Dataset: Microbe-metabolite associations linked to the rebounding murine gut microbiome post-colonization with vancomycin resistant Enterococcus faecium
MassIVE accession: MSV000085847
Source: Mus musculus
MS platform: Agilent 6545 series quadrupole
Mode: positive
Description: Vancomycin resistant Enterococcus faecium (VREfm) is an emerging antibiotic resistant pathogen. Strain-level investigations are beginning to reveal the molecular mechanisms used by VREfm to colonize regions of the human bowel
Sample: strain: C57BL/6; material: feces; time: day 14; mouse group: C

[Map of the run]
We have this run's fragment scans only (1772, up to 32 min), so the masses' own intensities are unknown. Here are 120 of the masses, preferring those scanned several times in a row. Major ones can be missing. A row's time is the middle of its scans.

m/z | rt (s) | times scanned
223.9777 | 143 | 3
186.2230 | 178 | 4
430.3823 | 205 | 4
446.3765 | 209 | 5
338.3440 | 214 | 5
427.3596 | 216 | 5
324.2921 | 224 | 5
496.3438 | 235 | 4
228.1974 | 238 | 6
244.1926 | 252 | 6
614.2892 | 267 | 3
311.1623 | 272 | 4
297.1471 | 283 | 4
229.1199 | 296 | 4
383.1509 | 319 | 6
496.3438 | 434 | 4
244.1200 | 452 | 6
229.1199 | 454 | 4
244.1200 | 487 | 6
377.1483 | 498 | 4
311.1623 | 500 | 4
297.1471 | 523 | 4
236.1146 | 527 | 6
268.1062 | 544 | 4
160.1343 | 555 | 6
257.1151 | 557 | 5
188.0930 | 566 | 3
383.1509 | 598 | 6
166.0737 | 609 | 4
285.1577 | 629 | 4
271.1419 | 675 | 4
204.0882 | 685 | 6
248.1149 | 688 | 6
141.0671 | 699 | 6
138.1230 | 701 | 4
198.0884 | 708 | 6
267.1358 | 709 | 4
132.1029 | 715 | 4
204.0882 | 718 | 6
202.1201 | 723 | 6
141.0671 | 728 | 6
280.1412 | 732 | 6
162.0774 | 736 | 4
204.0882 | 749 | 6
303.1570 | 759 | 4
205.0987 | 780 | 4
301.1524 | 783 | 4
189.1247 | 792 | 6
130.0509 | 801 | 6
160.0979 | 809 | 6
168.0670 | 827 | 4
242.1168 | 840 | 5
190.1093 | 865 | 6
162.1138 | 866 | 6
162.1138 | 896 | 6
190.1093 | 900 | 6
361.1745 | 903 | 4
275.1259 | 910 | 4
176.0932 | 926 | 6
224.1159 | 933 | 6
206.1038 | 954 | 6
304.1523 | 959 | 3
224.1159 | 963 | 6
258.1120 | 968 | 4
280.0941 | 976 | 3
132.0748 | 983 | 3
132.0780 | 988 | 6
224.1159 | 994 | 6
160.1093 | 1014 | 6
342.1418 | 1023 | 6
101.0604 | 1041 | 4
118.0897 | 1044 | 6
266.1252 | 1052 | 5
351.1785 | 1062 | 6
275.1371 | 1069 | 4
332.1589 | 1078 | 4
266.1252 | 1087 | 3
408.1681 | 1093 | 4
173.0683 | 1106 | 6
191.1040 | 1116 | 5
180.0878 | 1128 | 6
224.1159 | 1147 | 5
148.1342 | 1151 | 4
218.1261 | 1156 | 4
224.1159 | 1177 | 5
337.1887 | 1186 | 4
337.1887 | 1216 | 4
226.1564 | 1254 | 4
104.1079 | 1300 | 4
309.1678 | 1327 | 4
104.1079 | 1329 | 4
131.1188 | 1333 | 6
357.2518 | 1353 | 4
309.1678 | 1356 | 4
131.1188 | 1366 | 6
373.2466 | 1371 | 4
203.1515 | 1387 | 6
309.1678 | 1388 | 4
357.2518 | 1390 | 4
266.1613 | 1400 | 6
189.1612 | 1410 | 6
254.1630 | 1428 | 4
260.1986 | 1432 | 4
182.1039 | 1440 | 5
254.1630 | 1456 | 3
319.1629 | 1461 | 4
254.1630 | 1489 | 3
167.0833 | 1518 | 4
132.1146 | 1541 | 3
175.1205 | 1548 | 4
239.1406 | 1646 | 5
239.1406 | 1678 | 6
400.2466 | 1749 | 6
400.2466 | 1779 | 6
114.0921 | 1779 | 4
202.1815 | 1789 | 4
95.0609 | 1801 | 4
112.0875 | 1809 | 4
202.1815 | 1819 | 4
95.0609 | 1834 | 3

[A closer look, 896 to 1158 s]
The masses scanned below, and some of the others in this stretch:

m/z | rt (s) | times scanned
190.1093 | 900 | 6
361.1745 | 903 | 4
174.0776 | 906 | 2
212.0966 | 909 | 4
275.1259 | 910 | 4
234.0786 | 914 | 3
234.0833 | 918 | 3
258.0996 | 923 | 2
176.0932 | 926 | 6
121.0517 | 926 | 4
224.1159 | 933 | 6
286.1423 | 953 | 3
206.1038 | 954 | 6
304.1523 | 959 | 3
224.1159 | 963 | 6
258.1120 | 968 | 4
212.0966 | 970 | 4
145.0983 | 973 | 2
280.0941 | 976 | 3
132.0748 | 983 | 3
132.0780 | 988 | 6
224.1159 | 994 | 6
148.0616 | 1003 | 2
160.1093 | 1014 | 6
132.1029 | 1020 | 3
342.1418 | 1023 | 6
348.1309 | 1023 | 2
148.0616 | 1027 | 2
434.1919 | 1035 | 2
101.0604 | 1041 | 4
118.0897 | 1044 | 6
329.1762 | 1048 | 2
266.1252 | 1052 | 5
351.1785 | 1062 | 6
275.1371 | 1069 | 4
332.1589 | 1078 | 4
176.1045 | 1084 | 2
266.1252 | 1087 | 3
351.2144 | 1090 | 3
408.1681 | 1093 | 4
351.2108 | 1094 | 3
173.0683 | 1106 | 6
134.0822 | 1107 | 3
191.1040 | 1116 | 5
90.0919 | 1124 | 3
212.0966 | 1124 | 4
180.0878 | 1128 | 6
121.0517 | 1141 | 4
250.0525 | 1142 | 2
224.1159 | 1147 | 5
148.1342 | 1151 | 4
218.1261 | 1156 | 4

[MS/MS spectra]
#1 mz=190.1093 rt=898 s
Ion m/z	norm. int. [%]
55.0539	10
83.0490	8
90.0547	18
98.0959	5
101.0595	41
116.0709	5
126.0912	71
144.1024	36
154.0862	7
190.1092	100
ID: Precursor loses 2 H2O to 154.0862, CH2O2 to 144.1024, CH2O2 + H2O to 126.0912. Small ions: 126.0912 C7H12NO+, 116.0709 C5H10NO2+, 98.0959 C6H12N+, 55.0539 C4H7+.

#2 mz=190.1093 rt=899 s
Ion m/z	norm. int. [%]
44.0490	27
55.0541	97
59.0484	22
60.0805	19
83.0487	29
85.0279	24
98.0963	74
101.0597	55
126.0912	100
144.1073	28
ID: Ion formula probably C8H16NO4+. Class: Carboxylic acids and derivatives.
Peak formulas, by exact mass:
- m/z 126.0912 C7H12NO+
- m/z 101.0597 C5H9O2+
- m/z 98.0963 C6H12N+
- m/z 85.0279 C4H5O2+
- m/z 83.0487 C5H7O+
- m/z 60.0805 C3H10N+
- m/z 59.0484 C3H7O+
- m/z 55.0541 C4H7+
- m/z 44.0490 C2H6N+

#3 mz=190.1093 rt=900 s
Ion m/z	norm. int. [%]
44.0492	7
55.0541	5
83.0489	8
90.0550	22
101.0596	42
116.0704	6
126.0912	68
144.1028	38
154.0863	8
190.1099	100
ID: Precursor loses 2 H2O to 154.0863, CH2O2 to 144.1028, CH2O2 + H2O to 126.0912. Small ions: 126.0912 C7H12NO+, 101.0596 C5H9O2+, 90.0550 C3H8NO2+, 55.0541 C4H7+, 44.0492 C2H6N+.

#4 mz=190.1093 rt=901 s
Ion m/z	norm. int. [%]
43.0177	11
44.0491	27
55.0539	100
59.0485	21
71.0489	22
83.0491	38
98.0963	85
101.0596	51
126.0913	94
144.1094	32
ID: Ion formula probably C8H16NO4+. Class: Carboxylic acids and derivatives.
Peak formulas, by exact mass:
- m/z 126.0913 C7H12NO+
- m/z 101.0596 C5H9O2+
- m/z 98.0963 C6H12N+
- m/z 83.0491 C5H7O+
- m/z 71.0489 C4H7O+
- m/z 59.0485 C3H7O+
- m/z 55.0539 C4H7+
- m/z 44.0491 C2H6N+
- m/z 43.0177 C2H3O+

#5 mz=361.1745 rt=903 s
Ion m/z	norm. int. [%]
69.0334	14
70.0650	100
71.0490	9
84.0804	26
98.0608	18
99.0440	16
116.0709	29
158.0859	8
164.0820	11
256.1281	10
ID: Ion formula probably C14H25N4O7+.
Peak formulas, by exact mass:
- m/z 256.1281 C11H18N3O4+
- m/z 164.0820 C8H10N3O+
- m/z 116.0709 C5H10NO2+
- m/z 99.0440 C5H7O2+
- m/z 98.0608 C5H8NO+
- m/z 84.0804 C5H10N+
- m/z 71.0490 C4H7O+
- m/z 70.0650 C4H8N+
- m/z 69.0334 C4H5O+
Ranked candidates for C14H24N4O7 [M+H]+:
- CC(=O)NC(CCCN=C1NC(=O)C(CC(O)C(O)CO)N1)C(=O)O (in silico), p=0.17
- none of these, p=0.83

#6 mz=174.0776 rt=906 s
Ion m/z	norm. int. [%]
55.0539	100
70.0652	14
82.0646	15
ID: Likely formula C7H11NO4 ([M+H]+, ion C7H12NO4+).
Peak formulas, by exact mass:
- m/z 82.0646 C5H8N+
- m/z 70.0652 C4H8N+
- m/z 55.0539 C4H7+

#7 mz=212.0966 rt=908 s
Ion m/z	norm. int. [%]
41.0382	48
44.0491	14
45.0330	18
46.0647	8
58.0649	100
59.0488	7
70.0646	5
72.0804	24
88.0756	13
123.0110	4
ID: Likely C[N+](C)(CCO)CCCS(=O)(=O)[O-] (C7H18NO4S, [M]+). Class: Organic sulfonic acids and derivatives.
Peak formulas, by exact mass:
- m/z 123.0110 C3H7O3S+
- m/z 88.0756 C4H10NO+
- m/z 72.0804 C4H10N+
- m/z 70.0646 C4H8N+
- m/z 59.0488 C3H7O+
- m/z 58.0649 C3H8N+ dimethyliminium
- m/z 46.0647 C2H8N+
- m/z 45.0330 C2H5O+
- m/z 44.0491 C2H6N+
- m/z 41.0382 C3H5+
Ranked candidates for C7H17NO4S [M]+:
- C[N+](C)(CCO)CCCS(=O)(=O)[O-], p=0.81
- none of these, p=0.19

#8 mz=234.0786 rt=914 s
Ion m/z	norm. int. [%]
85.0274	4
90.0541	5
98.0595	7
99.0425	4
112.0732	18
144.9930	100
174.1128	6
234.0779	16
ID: Likely formula C7H17NO4S ([M+Na]+, ion C7H17NNaO4S+). Class: Organic sulfonic acids and derivatives. This scan alone may not settle the call.
Peak formulas, by exact mass:
- m/z 234.0779 precursor
- m/z 144.9930 C3H6NaO3S+
- m/z 112.0732 C4H11NNaO+
- m/z 99.0425 C3H8NaO2+
- m/z 98.0595 C5H8NO+
- m/z 90.0541 C3H8NO2+
- m/z 85.0274 C4H5O2+
Ranked candidates for C7H17NO4S [M+Na]+:
- C[N+](C)(CCO)CCCS(=O)(=O)[O-], p=0.45
- none of these, p=0.55

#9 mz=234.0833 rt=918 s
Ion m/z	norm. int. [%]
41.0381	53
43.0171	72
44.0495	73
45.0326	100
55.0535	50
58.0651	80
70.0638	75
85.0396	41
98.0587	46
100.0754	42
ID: Small ions: 100.0754 C5H10NO+, 85.0396 C3H5N2O+, 58.0651 C3H8N+, 44.0495 C2H6N+, 41.0381 C3H5+.

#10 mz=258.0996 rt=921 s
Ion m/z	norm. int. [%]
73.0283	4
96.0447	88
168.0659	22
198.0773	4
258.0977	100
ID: Precursor loses C6H10O5 to 96.0447. Small ions: 96.0447 C5H6NO+. Ranked ion formulas (unconfirmed): C11H16NO6+ 0.43.

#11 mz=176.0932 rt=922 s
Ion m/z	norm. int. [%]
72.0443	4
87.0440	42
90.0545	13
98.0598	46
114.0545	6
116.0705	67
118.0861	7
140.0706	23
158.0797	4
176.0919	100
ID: Likely Spermidic acid, O=C(O)CCCNCCC(=O)O (C7H13NO4, [M+H]+). Class: Carboxylic acids and derivatives.
Peak formulas, by exact mass:
- m/z 176.0919 precursor
- m/z 140.0706 C7H10NO2+
- m/z 118.0861 C5H12NO2+
- m/z 116.0705 C5H10NO2+
- m/z 114.0545 C5H8NO2+
- m/z 98.0598 C5H8NO+
- m/z 90.0545 C3H8NO2+
- m/z 87.0440 C4H7O2+
- m/z 72.0443 C3H6NO+
Ranked candidates for C7H13NO4 [M+H]+:
- Spermidic acid, O=C(O)CCCNCCC(=O)O, p=0.71
- none of these, p=0.29

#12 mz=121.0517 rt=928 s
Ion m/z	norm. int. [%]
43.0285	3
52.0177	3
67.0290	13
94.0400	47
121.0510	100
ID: Likely Purine, c1ncc2nc[nH]c2n1 (C5H4N4, [M+H]+).
Peak formulas, by exact mass:
- m/z 121.0510 precursor
- m/z 94.0400 C4H4N3+
- m/z 67.0290 C3H3N2+
- m/z 52.0177 C3H2N+
Ranked candidates for C5H4N4 [M+H]+:
- Purine, c1ncc2nc[nH]c2n1, p=0.86
- none of these, p=0.14

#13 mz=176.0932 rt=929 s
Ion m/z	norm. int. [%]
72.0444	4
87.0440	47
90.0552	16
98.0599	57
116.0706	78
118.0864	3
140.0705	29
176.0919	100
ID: Likely Spermidic acid, O=C(O)CCCNCCC(=O)O (C7H13NO4, [M+H]+).
Peak formulas, by exact mass:
- m/z 176.0919 precursor
- m/z 140.0705 C7H10NO2+
- m/z 118.0864 C5H12NO2+
- m/z 116.0706 C5H10NO2+
- m/z 98.0599 C5H8NO+
- m/z 90.0552 C3H8NO2+
- m/z 87.0440 C4H7O2+
- m/z 72.0444 C3H6NO+
Ranked candidates for C7H13NO4 [M+H]+:
- Spermidic acid, O=C(O)CCCNCCC(=O)O, p=0.71
- none of these, p=0.29

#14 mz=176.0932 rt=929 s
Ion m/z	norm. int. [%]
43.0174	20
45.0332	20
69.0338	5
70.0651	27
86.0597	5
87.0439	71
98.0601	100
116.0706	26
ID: Likely Spermidic acid, O=C(O)CCCNCCC(=O)O (C7H13NO4, [M+H]+). Class: Carboxylic acids and derivatives.
Peak formulas, by exact mass:
- m/z 116.0706 C5H10NO2+
- m/z 98.0601 C5H8NO+
- m/z 87.0439 C4H7O2+
- m/z 86.0597 C4H8NO+
- m/z 70.0651 C4H8N+
- m/z 69.0338 C4H5O+
- m/z 45.0332 C2H5O+
- m/z 43.0174 C2H3O+
Ranked candidates for C7H13NO4 [M+H]+:
- Spermidic acid, O=C(O)CCCNCCC(=O)O, p=0.71
- none of these, p=0.29

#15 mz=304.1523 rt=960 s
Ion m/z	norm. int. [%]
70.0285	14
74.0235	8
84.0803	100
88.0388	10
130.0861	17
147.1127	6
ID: Likely formula C12H21N3O6 ([M+H]+, ion C12H22N3O6+). Class: Carboxylic acids and derivatives.
Peak formulas, by exact mass:
- m/z 147.1127 C6H15N2O2+
- m/z 130.0861 C6H12NO2+
- m/z 88.0388 C3H6NO2+
- m/z 84.0803 C5H10N+
- m/z 74.0235 C2H4NO2+
- m/z 70.0285 C3H4NO+

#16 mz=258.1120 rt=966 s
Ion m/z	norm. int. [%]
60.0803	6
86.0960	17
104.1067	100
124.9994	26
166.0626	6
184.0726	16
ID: Glycero-3-phosphocholine, C8H20NO6P, [M+H]+, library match (level 2). SMILES C[N+](C)(C)CCOP(=O)([O-])OCC(O)CO Stereochemistry is not determined. (Glycerophospholipids).
Peak formulas, by exact mass:
- m/z 184.0726 C5H15NO4P+
- m/z 166.0626 C5H13NO3P+
- m/z 124.9994 C2H6O4P+
- m/z 104.1067 C5H14NO+
- m/z 86.0960 C5H12N+
- m/z 60.0803 C3H10N+

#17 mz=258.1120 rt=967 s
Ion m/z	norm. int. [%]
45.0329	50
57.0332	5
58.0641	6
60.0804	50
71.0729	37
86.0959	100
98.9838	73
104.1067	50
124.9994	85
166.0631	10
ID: [M+H]+, C8H20NO6P, C[N+](C)(C)CCOP(=O)([O-])OCC(O)CO, Glycero-3-phosphocholine [level 2].
Peak formulas, by exact mass:
- m/z 166.0631 C5H13NO3P+
- m/z 124.9994 C2H6O4P+
- m/z 104.1067 C5H14NO+ choline
- m/z 98.9838 H4O4P+
- m/z 86.0959 C5H12N+
- m/z 60.0804 C3H10N+ protonated trimethylamine
- m/z 58.0641 C3H8N+ dimethyliminium
- m/z 57.0332 C3H5O+
- m/z 45.0329 C2H5O+

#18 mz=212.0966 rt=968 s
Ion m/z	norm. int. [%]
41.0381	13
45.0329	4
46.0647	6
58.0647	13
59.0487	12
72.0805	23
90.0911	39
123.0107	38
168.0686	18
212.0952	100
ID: Composition C7H18NO4S+; not identified further. Class: Organic sulfonic acids and derivatives.
Peak formulas, by exact mass:
- m/z 212.0952 precursor
- m/z 168.0686 C5H14NO3S+
- m/z 123.0107 C3H7O3S+
- m/z 90.0911 C4H12NO+
- m/z 72.0805 C4H10N+
- m/z 59.0487 C3H7O+
- m/z 58.0647 C3H8N+
- m/z 46.0647 C2H8N+
- m/z 45.0329 C2H5O+
- m/z 41.0381 C3H5+

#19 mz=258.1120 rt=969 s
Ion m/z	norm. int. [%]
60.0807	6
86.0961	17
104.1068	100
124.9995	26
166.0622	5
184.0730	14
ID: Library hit: Glycero-3-phosphocholine; C8H20NO6P; [M+H]+; [N+](C)(C)(C)CCOP(=O)([O-])OCC(O)CO. Regioisomers cannot be ruled out by MS2. Class: Glycerophospholipids.
Peak formulas, by exact mass:
- m/z 184.0730 C5H15NO4P+
- m/z 166.0622 C5H13NO3P+
- m/z 124.9995 C2H6O4P+
- m/z 104.1068 C5H14NO+
- m/z 86.0961 C5H12N+
- m/z 60.0807 C3H10N+

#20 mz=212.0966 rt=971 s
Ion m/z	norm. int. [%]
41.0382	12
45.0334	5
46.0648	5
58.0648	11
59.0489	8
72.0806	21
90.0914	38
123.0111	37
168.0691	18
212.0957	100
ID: Composition C7H18NO4S+; not identified further.
Peak formulas, by exact mass:
- m/z 212.0957 precursor
- m/z 168.0691 C5H14NO3S+
- m/z 123.0111 C3H7O3S+
- m/z 90.0914 C4H12NO+
- m/z 72.0806 C4H10N+
- m/z 59.0489 C3H7O+
- m/z 58.0648 C3H8N+
- m/z 46.0648 C2H8N+
- m/z 45.0334 C2H5O+
- m/z 41.0382 C3H5+

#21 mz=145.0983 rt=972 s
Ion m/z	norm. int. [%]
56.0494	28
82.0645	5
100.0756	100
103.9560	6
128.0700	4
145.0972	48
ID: Composition C6H13N2O2+; not identified further.
Peak formulas, by exact mass:
- m/z 145.0972 precursor
- m/z 128.0700 C6H10NO2+
- m/z 100.0756 C5H10NO+
- m/z 82.0645 C5H8N+
- m/z 56.0494 C3H6N+

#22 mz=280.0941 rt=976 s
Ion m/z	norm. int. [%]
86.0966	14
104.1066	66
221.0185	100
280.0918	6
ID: Best structure, with high confidence: Glycero-3-phosphocholine, C[N+](C)(C)CCOP(=O)([O-])OCC(O)CO (C8H20NO6P, [M+Na]+). Class: Glycerophospholipids.
Peak formulas, by exact mass:
- m/z 280.0918 precursor
- m/z 221.0185 C5H11NaO6P+
- m/z 104.1066 C5H14NO+ choline
- m/z 86.0966 C5H12N+
Ranked candidates for C8H20NO6P [M+Na]+:
- Glycero-3-phosphocholine, C[N+](C)(C)CCOP(=O)([O-])OCC(O)CO, p=0.98
- none of these, p=0.02

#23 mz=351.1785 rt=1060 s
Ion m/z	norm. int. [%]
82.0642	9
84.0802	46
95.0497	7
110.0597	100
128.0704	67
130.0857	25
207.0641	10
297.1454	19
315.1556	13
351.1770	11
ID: Likely formula C14H26N2O8 ([M+H]+, ion C14H27N2O8+). Class: Carboxylic acids and derivatives.
Peak formulas, by exact mass:
- m/z 351.1770 precursor
- m/z 315.1556 C14H23N2O6+
- m/z 207.0641 C11H11O4+
- m/z 130.0857 C6H12NO2+
- m/z 128.0704 C6H10NO2+
- m/z 110.0597 C6H8NO+
- m/z 95.0497 C6H7O+
- m/z 84.0802 C5H10N+
- m/z 82.0642 C5H8N+

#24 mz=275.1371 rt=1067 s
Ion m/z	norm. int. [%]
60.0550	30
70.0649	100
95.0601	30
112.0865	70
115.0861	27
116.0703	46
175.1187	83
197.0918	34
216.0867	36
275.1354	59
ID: Tentative: 5-carbamimidamido-2-(3-carboxypropanoylamino)pentanoic acid (C10H18N4O5, [M+H]+), N=C(N)NCCCC(NC(=O)CCC(=O)O)C(=O)O, or a close isomer. Belongs to Organic acids and derivatives / Carboxylic acids and derivatives.
Peak formulas, by exact mass:
- m/z 275.1354 precursor
- m/z 216.0867 C9H14NO5+
- m/z 197.0918 C9H13N2O3+
- m/z 175.1187 C6H15N4O2+
- m/z 116.0703 C5H10NO2+
- m/z 112.0865 C5H10N3+
- m/z 95.0601 C5H7N2+
- m/z 70.0649 C4H8N+

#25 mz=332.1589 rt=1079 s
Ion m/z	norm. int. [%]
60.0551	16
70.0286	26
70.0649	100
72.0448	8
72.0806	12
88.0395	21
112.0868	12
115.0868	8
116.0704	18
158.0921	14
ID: Likely formula C12H21N5O6 ([M+H]+, ion C12H22N5O6+).
Peak formulas, by exact mass:
- m/z 158.0921 C6H12N3O2+
- m/z 116.0704 C5H10NO2+
- m/z 115.0868 C5H11N2O+
- m/z 112.0868 C5H10N3+
- m/z 88.0395 C3H6NO2+
- m/z 72.0806 C4H10N+
- m/z 72.0448 C3H6NO+
- m/z 70.0649 C4H8N+
- m/z 70.0286 C3H4NO+

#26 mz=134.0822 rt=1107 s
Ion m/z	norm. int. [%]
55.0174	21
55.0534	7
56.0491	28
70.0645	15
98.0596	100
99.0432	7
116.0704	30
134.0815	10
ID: Likely formula C5H11NO3 ([M+H]+, ion C5H12NO3+). Class: Carboxylic acids and derivatives.
Peak formulas, by exact mass:
- m/z 134.0815 precursor
- m/z 116.0704 C5H10NO2+
- m/z 99.0432 C5H7O2+
- m/z 98.0596 C5H8NO+
- m/z 70.0645 C4H8N+
- m/z 56.0491 C3H6N+
- m/z 55.0534 C4H7+
- m/z 55.0174 C3H3O+
Ranked candidates for C5H11NO3 [M+H]+:
- 5-amino-4-hydroxypentanoic acid, NCC(O)CCC(=O)O, p=0.09
- 4-amino-5-hydroxypentanoic acid, NC(CO)CCC(=O)O, p=0.05
- none of these, p=0.86

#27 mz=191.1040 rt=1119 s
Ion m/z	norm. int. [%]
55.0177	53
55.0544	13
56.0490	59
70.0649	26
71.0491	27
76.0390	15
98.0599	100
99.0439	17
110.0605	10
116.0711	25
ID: Likely formula C7H14N2O4 ([M+H]+, ion C7H15N2O4+).
Peak formulas, by exact mass:
- m/z 116.0711 C5H10NO2+
- m/z 110.0605 C6H8NO+
- m/z 99.0439 C5H7O2+
- m/z 98.0599 C5H8NO+
- m/z 76.0390 C2H6NO2+
- m/z 71.0491 C4H7O+
- m/z 70.0649 C4H8N+
- m/z 56.0490 C3H6N+
- m/z 55.0544 C4H7+
- m/z 55.0177 C3H3O+
Ranked candidates for C7H14N2O4 [M+H]+:
- NCC(O)CCC(=O)NCC(=O)O (in silico), p=0.14
- none of these, p=0.86

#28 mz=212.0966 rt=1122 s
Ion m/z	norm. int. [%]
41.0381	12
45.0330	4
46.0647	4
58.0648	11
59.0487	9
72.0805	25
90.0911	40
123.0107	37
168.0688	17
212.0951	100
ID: Composition C7H18NO4S+; not identified further. Class: Organic sulfonic acids and derivatives.
Peak formulas, by exact mass:
- m/z 212.0951 precursor
- m/z 168.0688 C5H14NO3S+
- m/z 123.0107 C3H7O3S+
- m/z 90.0911 C4H12NO+
- m/z 72.0805 C4H10N+
- m/z 59.0487 C3H7O+
- m/z 58.0648 C3H8N+
- m/z 46.0647 C2H8N+
- m/z 45.0330 C2H5O+
- m/z 41.0381 C3H5+

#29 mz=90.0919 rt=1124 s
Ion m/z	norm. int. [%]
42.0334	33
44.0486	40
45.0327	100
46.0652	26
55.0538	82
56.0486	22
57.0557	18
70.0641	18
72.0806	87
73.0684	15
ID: Composition C4H12NO+; not identified further. May be an in-source fragment.
Peak formulas, by exact mass:
- m/z 72.0806 C4H10N+
- m/z 56.0486 C3H6N+
- m/z 55.0538 C4H7+
- m/z 46.0652 C2H8N+
- m/z 45.0327 C2H5O+
- m/z 44.0486 C2H6N+
- m/z 42.0334 C2H4N+

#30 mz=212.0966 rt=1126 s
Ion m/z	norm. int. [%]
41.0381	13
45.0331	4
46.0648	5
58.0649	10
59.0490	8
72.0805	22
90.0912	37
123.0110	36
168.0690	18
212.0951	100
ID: Composition C7H18NO4S+; not identified further. Class: Organic sulfonic acids and derivatives.
Peak formulas, by exact mass:
- m/z 212.0951 precursor
- m/z 168.0690 C5H14NO3S+
- m/z 123.0110 C3H7O3S+
- m/z 90.0912 C4H12NO+
- m/z 72.0805 C4H10N+
- m/z 59.0490 C3H7O+
- m/z 58.0649 C3H8N+
- m/z 46.0648 C2H8N+
- m/z 45.0331 C2H5O+
- m/z 41.0381 C3H5+

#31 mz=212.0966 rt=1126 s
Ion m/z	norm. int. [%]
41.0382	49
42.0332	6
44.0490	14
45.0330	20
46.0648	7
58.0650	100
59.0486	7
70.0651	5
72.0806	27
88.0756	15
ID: Composition C7H18NO4S+; not identified further. Class: Organic sulfonic acids and derivatives.
Peak formulas, by exact mass:
- m/z 88.0756 C4H10NO+
- m/z 72.0806 C4H10N+
- m/z 70.0651 C4H8N+
- m/z 59.0486 C3H7O+
- m/z 58.0650 C3H8N+
- m/z 46.0648 C2H8N+
- m/z 45.0330 C2H5O+
- m/z 44.0490 C2H6N+
- m/z 42.0332 C2H4N+
- m/z 41.0382 C3H5+

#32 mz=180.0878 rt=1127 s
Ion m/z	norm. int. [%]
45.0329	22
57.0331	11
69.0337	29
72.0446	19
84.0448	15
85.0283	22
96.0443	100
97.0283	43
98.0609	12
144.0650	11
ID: Likely formula C6H13NO5 ([M+H]+, ion C6H14NO5+). Class: Organooxygen compounds.
Peak formulas, by exact mass:
- m/z 144.0650 C6H10NO3+
- m/z 98.0609 C5H8NO+
- m/z 97.0283 C5H5O2+
- m/z 96.0443 C5H6NO+
- m/z 85.0283 C4H5O2+
- m/z 84.0448 C4H6NO+
- m/z 72.0446 C3H6NO+
- m/z 69.0337 C4H5O+
- m/z 57.0331 C3H5O+
- m/z 45.0329 C2H5O+
Ranked candidates for C6H13NO5 [M+H]+:
- 1-amino-3,4,5,6-tetrahydroxyhexan-2-one, NCC(=O)C(O)C(O)C(O)CO, p=0.09
- 3-amino-3-deoxy-glucopyranose, NC1C(O)C(O)OC(CO)C1O, p=0.08
- Glucosamine, NC1C(O)OC(CO)C(O)C1O, p=0.07
- none of these, p=0.76

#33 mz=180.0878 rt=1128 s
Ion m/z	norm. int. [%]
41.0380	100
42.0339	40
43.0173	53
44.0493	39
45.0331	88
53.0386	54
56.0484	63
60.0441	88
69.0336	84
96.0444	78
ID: Likely formula C6H13NO5 ([M+H]+, ion C6H14NO5+).
Peak formulas, by exact mass:
- m/z 96.0444 C5H6NO+
- m/z 69.0336 C4H5O+
- m/z 60.0441 C2H6NO+
- m/z 56.0484 C3H6N+
- m/z 53.0386 C4H5+
- m/z 45.0331 C2H5O+
- m/z 44.0493 C2H6N+
- m/z 43.0173 C2H3O+
- m/z 42.0339 C2H4N+
- m/z 41.0380 C3H5+
Ranked candidates for C6H13NO5 [M+H]+:
- Glucosamine, NC1C(O)OC(CO)C(O)C1O, p=0.19
- 2-amino-3,4,5,6-tetrahydroxyhexanal, NC(C=O)C(O)C(O)C(O)CO, p=0.15
- 1-amino-3,4,5,6-tetrahydroxyhexan-2-one, NCC(=O)C(O)C(O)C(O)CO, p=0.12
- 3-amino-3-deoxy-glucopyranose, NC1C(O)C(O)OC(CO)C1O, p=0.08
- Kanosamine, NC(C(O)C=O)C(O)C(O)CO, p=0.04
- none of these, p=0.42

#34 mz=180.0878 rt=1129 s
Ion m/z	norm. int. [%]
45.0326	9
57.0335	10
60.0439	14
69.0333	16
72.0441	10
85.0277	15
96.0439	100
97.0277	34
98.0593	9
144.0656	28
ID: Likely formula C6H13NO5 ([M+H]+, ion C6H14NO5+).
Peak formulas, by exact mass:
- m/z 144.0656 C6H10NO3+
- m/z 98.0593 C5H8NO+
- m/z 97.0277 C5H5O2+
- m/z 96.0439 C5H6NO+
- m/z 85.0277 C4H5O2+
- m/z 72.0441 C3H6NO+
- m/z 69.0333 C4H5O+
- m/z 60.0439 C2H6NO+
- m/z 57.0335 C3H5O+
- m/z 45.0326 C2H5O+
Ranked candidates for C6H13NO5 [M+H]+:
- 1-amino-3,4,5,6-tetrahydroxyhexan-2-one, NCC(=O)C(O)C(O)C(O)CO, p=0.09
- 3-amino-3-deoxy-glucopyranose, NC1C(O)C(O)OC(CO)C1O, p=0.08
- Glucosamine, NC1C(O)OC(CO)C(O)C1O, p=0.07
- none of these, p=0.76

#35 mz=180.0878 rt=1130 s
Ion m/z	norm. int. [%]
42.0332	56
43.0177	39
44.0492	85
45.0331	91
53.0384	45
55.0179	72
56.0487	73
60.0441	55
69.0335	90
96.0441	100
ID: Likely formula C6H13NO5 ([M+H]+, ion C6H14NO5+). Class: Organooxygen compounds.
Peak formulas, by exact mass:
- m/z 96.0441 C5H6NO+
- m/z 69.0335 C4H5O+
- m/z 60.0441 C2H6NO+
- m/z 56.0487 C3H6N+
- m/z 55.0179 C3H3O+
- m/z 53.0384 C4H5+
- m/z 45.0331 C2H5O+
- m/z 44.0492 C2H6N+
- m/z 43.0177 C2H3O+
- m/z 42.0332 C2H4N+
Ranked candidates for C6H13NO5 [M+H]+:
- Glucosamine, NC1C(O)OC(CO)C(O)C1O, p=0.18
- 2-amino-3,4,5,6-tetrahydroxyhexanal, NC(C=O)C(O)C(O)C(O)CO, p=0.15
- 1-amino-3,4,5,6-tetrahydroxyhexan-2-one, NCC(=O)C(O)C(O)C(O)CO, p=0.12
- 3-amino-3-deoxy-glucopyranose, NC1C(O)C(O)OC(CO)C1O, p=0.08
- Kanosamine, NC(C(O)C=O)C(O)C(O)CO, p=0.04
- none of these, p=0.43

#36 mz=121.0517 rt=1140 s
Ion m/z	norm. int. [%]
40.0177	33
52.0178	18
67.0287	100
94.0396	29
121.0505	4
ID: Putatively Purine (C5H4N4, [M+H]+): c1ncc2nc[nH]c2n1. (Imidazopyrimidines).
Peak formulas, by exact mass:
- m/z 121.0505 precursor
- m/z 94.0396 C4H4N3+
- m/z 67.0287 C3H3N2+
- m/z 52.0178 C3H2N+
- m/z 40.0177 C2H2N+

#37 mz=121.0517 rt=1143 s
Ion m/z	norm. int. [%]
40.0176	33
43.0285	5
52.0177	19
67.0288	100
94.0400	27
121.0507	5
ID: Putatively Purine (C5H4N4, [M+H]+): c1ncc2nc[nH]c2n1 Isomers are not excluded. (Imidazopyrimidines).
Peak formulas, by exact mass:
- m/z 121.0507 precursor
- m/z 94.0400 C4H4N3+
- m/z 67.0288 C3H3N2+
- m/z 52.0177 C3H2N+
- m/z 40.0176 C2H2N+

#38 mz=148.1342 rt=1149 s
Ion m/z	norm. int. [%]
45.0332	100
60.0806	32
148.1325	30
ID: Likely formula C7H18NO2 ([M]+, ion C7H18NO2+). Class: Organonitrogen compounds.
Peak formulas, by exact mass:
- m/z 148.1325 precursor
- m/z 60.0806 C3H10N+
- m/z 45.0332 C2H5O+
Ranked candidates for C7H18NO2 [M]+:
- 2-(2-hydroxyethoxy)ethyl-trimethylazanium, C[N+](C)(C)CCOCCO, p=0.14
- 2-(methoxymethoxy)ethyl-trimethylazanium, COCOCC[N+](C)(C)C, p=0.10
- none of these, p=0.76

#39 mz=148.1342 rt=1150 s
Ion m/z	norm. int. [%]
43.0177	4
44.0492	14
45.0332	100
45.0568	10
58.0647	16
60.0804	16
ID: Composition C7H18NO2+; not identified further. Class: Organonitrogen compounds.
Peak formulas, by exact mass:
- m/z 60.0804 C3H10N+
- m/z 58.0647 C3H8N+
- m/z 45.0332 C2H5O+
- m/z 44.0492 C2H6N+
- m/z 43.0177 C2H3O+

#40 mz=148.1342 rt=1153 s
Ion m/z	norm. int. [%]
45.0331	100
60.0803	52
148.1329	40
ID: Likely formula C7H18NO2 ([M]+, ion C7H18NO2+). Class: Organonitrogen compounds.
Peak formulas, by exact mass:
- m/z 148.1329 precursor
- m/z 60.0803 C3H10N+
- m/z 45.0331 C2H5O+
Ranked candidates for C7H18NO2 [M]+:
- 2-(2-hydroxyethoxy)ethyl-trimethylazanium, C[N+](C)(C)CCOCCO, p=0.14
- 2-(methoxymethoxy)ethyl-trimethylazanium, COCOCC[N+](C)(C)C, p=0.10
- none of these, p=0.76

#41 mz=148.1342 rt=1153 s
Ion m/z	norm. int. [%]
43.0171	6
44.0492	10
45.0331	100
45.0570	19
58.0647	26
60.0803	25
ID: Composition C7H18NO2+; not identified further.
Peak formulas, by exact mass:
- m/z 60.0803 C3H10N+
- m/z 58.0647 C3H8N+
- m/z 45.0331 C2H5O+
- m/z 44.0492 C2H6N+
- m/z 43.0171 C2H3O+

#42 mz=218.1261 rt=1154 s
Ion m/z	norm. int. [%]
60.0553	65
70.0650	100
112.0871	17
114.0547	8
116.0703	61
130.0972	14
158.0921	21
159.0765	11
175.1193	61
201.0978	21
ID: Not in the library, but it fragments like Valylarginine (CC(C)C(N)C(=O)NC(CCCN=C(N)N)C(=O)O) offset by -56.0626 = -C4H8. Formula C7H15N5O3, [M+H]+. The scaffold is a hypothesis.
Peak formulas, by exact mass:
- m/z 201.0978 C7H13N4O3+
- m/z 175.1193 C6H15N4O2+
- m/z 159.0765 C6H11N2O3+
- m/z 158.0921 C6H12N3O2+
- m/z 130.0972 C5H12N3O+
- m/z 116.0703 C5H10NO2+
- m/z 112.0871 C5H10N3+
- m/z 70.0650 C4H8N+

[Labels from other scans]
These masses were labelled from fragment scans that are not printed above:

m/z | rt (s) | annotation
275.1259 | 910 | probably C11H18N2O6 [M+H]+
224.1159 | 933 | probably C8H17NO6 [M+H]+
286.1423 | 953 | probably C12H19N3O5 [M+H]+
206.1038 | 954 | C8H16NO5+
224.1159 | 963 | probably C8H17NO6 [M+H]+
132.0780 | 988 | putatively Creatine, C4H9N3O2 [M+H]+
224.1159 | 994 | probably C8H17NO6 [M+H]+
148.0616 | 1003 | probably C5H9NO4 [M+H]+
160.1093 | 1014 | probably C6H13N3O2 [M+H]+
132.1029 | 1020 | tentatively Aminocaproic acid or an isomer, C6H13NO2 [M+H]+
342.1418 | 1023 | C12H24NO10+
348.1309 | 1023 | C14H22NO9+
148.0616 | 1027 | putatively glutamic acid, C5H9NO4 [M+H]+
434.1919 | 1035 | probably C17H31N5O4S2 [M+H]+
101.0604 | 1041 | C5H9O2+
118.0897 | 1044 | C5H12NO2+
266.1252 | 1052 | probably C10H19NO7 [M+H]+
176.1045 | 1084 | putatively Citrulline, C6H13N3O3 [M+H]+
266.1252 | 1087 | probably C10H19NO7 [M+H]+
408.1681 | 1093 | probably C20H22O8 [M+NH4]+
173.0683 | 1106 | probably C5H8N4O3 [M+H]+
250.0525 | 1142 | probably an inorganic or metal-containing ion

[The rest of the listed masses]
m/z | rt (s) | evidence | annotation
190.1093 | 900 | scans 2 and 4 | tentatively C8H16NO4+
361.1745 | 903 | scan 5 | tentatively C14H25N4O7+
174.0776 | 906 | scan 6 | probably C7H11NO4 [M+H]+
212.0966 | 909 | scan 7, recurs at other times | likely C[N+](C)(CCO)CCCS(=O)(=O)[O-], C7H18NO4S [M]+, usually a lab contaminant (perhaps background, or a peak's tail)
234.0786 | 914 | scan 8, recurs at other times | probably C7H17NO4S [M+Na]+ (perhaps background, or a peak's tail)
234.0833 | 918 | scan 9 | unlabelled
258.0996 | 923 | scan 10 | unlabelled
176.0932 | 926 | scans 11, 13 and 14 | likely Spermidic acid, C7H13NO4 [M+H]+
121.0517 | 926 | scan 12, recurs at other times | likely Purine, C5H4N4 [M+H]+ (perhaps background, or a peak's tail)
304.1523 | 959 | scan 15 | probably C12H21N3O6 [M+H]+
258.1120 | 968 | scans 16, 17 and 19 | putatively Glycero-3-phosphocholine, C8H20NO6P [M+H]+
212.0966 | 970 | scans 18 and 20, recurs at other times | C7H18NO4S+ (perhaps background, or a peak's tail)
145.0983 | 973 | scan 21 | C6H13N2O2+
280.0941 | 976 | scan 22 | Glycero-3-phosphocholine, C8H20NO6P [M+Na]+
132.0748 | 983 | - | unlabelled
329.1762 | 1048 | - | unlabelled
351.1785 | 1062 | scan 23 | probably C14H26N2O8 [M+H]+
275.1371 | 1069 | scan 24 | tentatively 5-carbamimidamido-2-(3-carboxypropanoylamino)pentanoic acid or an isomer, C10H18N4O5 [M+H]+
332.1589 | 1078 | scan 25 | probably C12H21N5O6 [M+H]+
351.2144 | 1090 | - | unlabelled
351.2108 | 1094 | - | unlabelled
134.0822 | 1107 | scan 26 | probably C5H11NO3 [M+H]+
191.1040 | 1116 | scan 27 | probably C7H14N2O4 [M+H]+
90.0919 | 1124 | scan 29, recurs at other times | C4H12NO+ (perhaps background, or a peak's tail)
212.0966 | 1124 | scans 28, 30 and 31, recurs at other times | C7H18NO4S+ (perhaps background, or a peak's tail)
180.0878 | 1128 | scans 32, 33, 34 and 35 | probably C6H13NO5 [M+H]+
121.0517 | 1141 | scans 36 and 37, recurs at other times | putatively Purine, C5H4N4 [M+H]+ (perhaps background, or a peak's tail)
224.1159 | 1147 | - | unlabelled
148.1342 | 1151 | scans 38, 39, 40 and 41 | probably C7H18NO2 [M]+
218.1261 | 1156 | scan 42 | probably C7H15N5O3 [M+H]+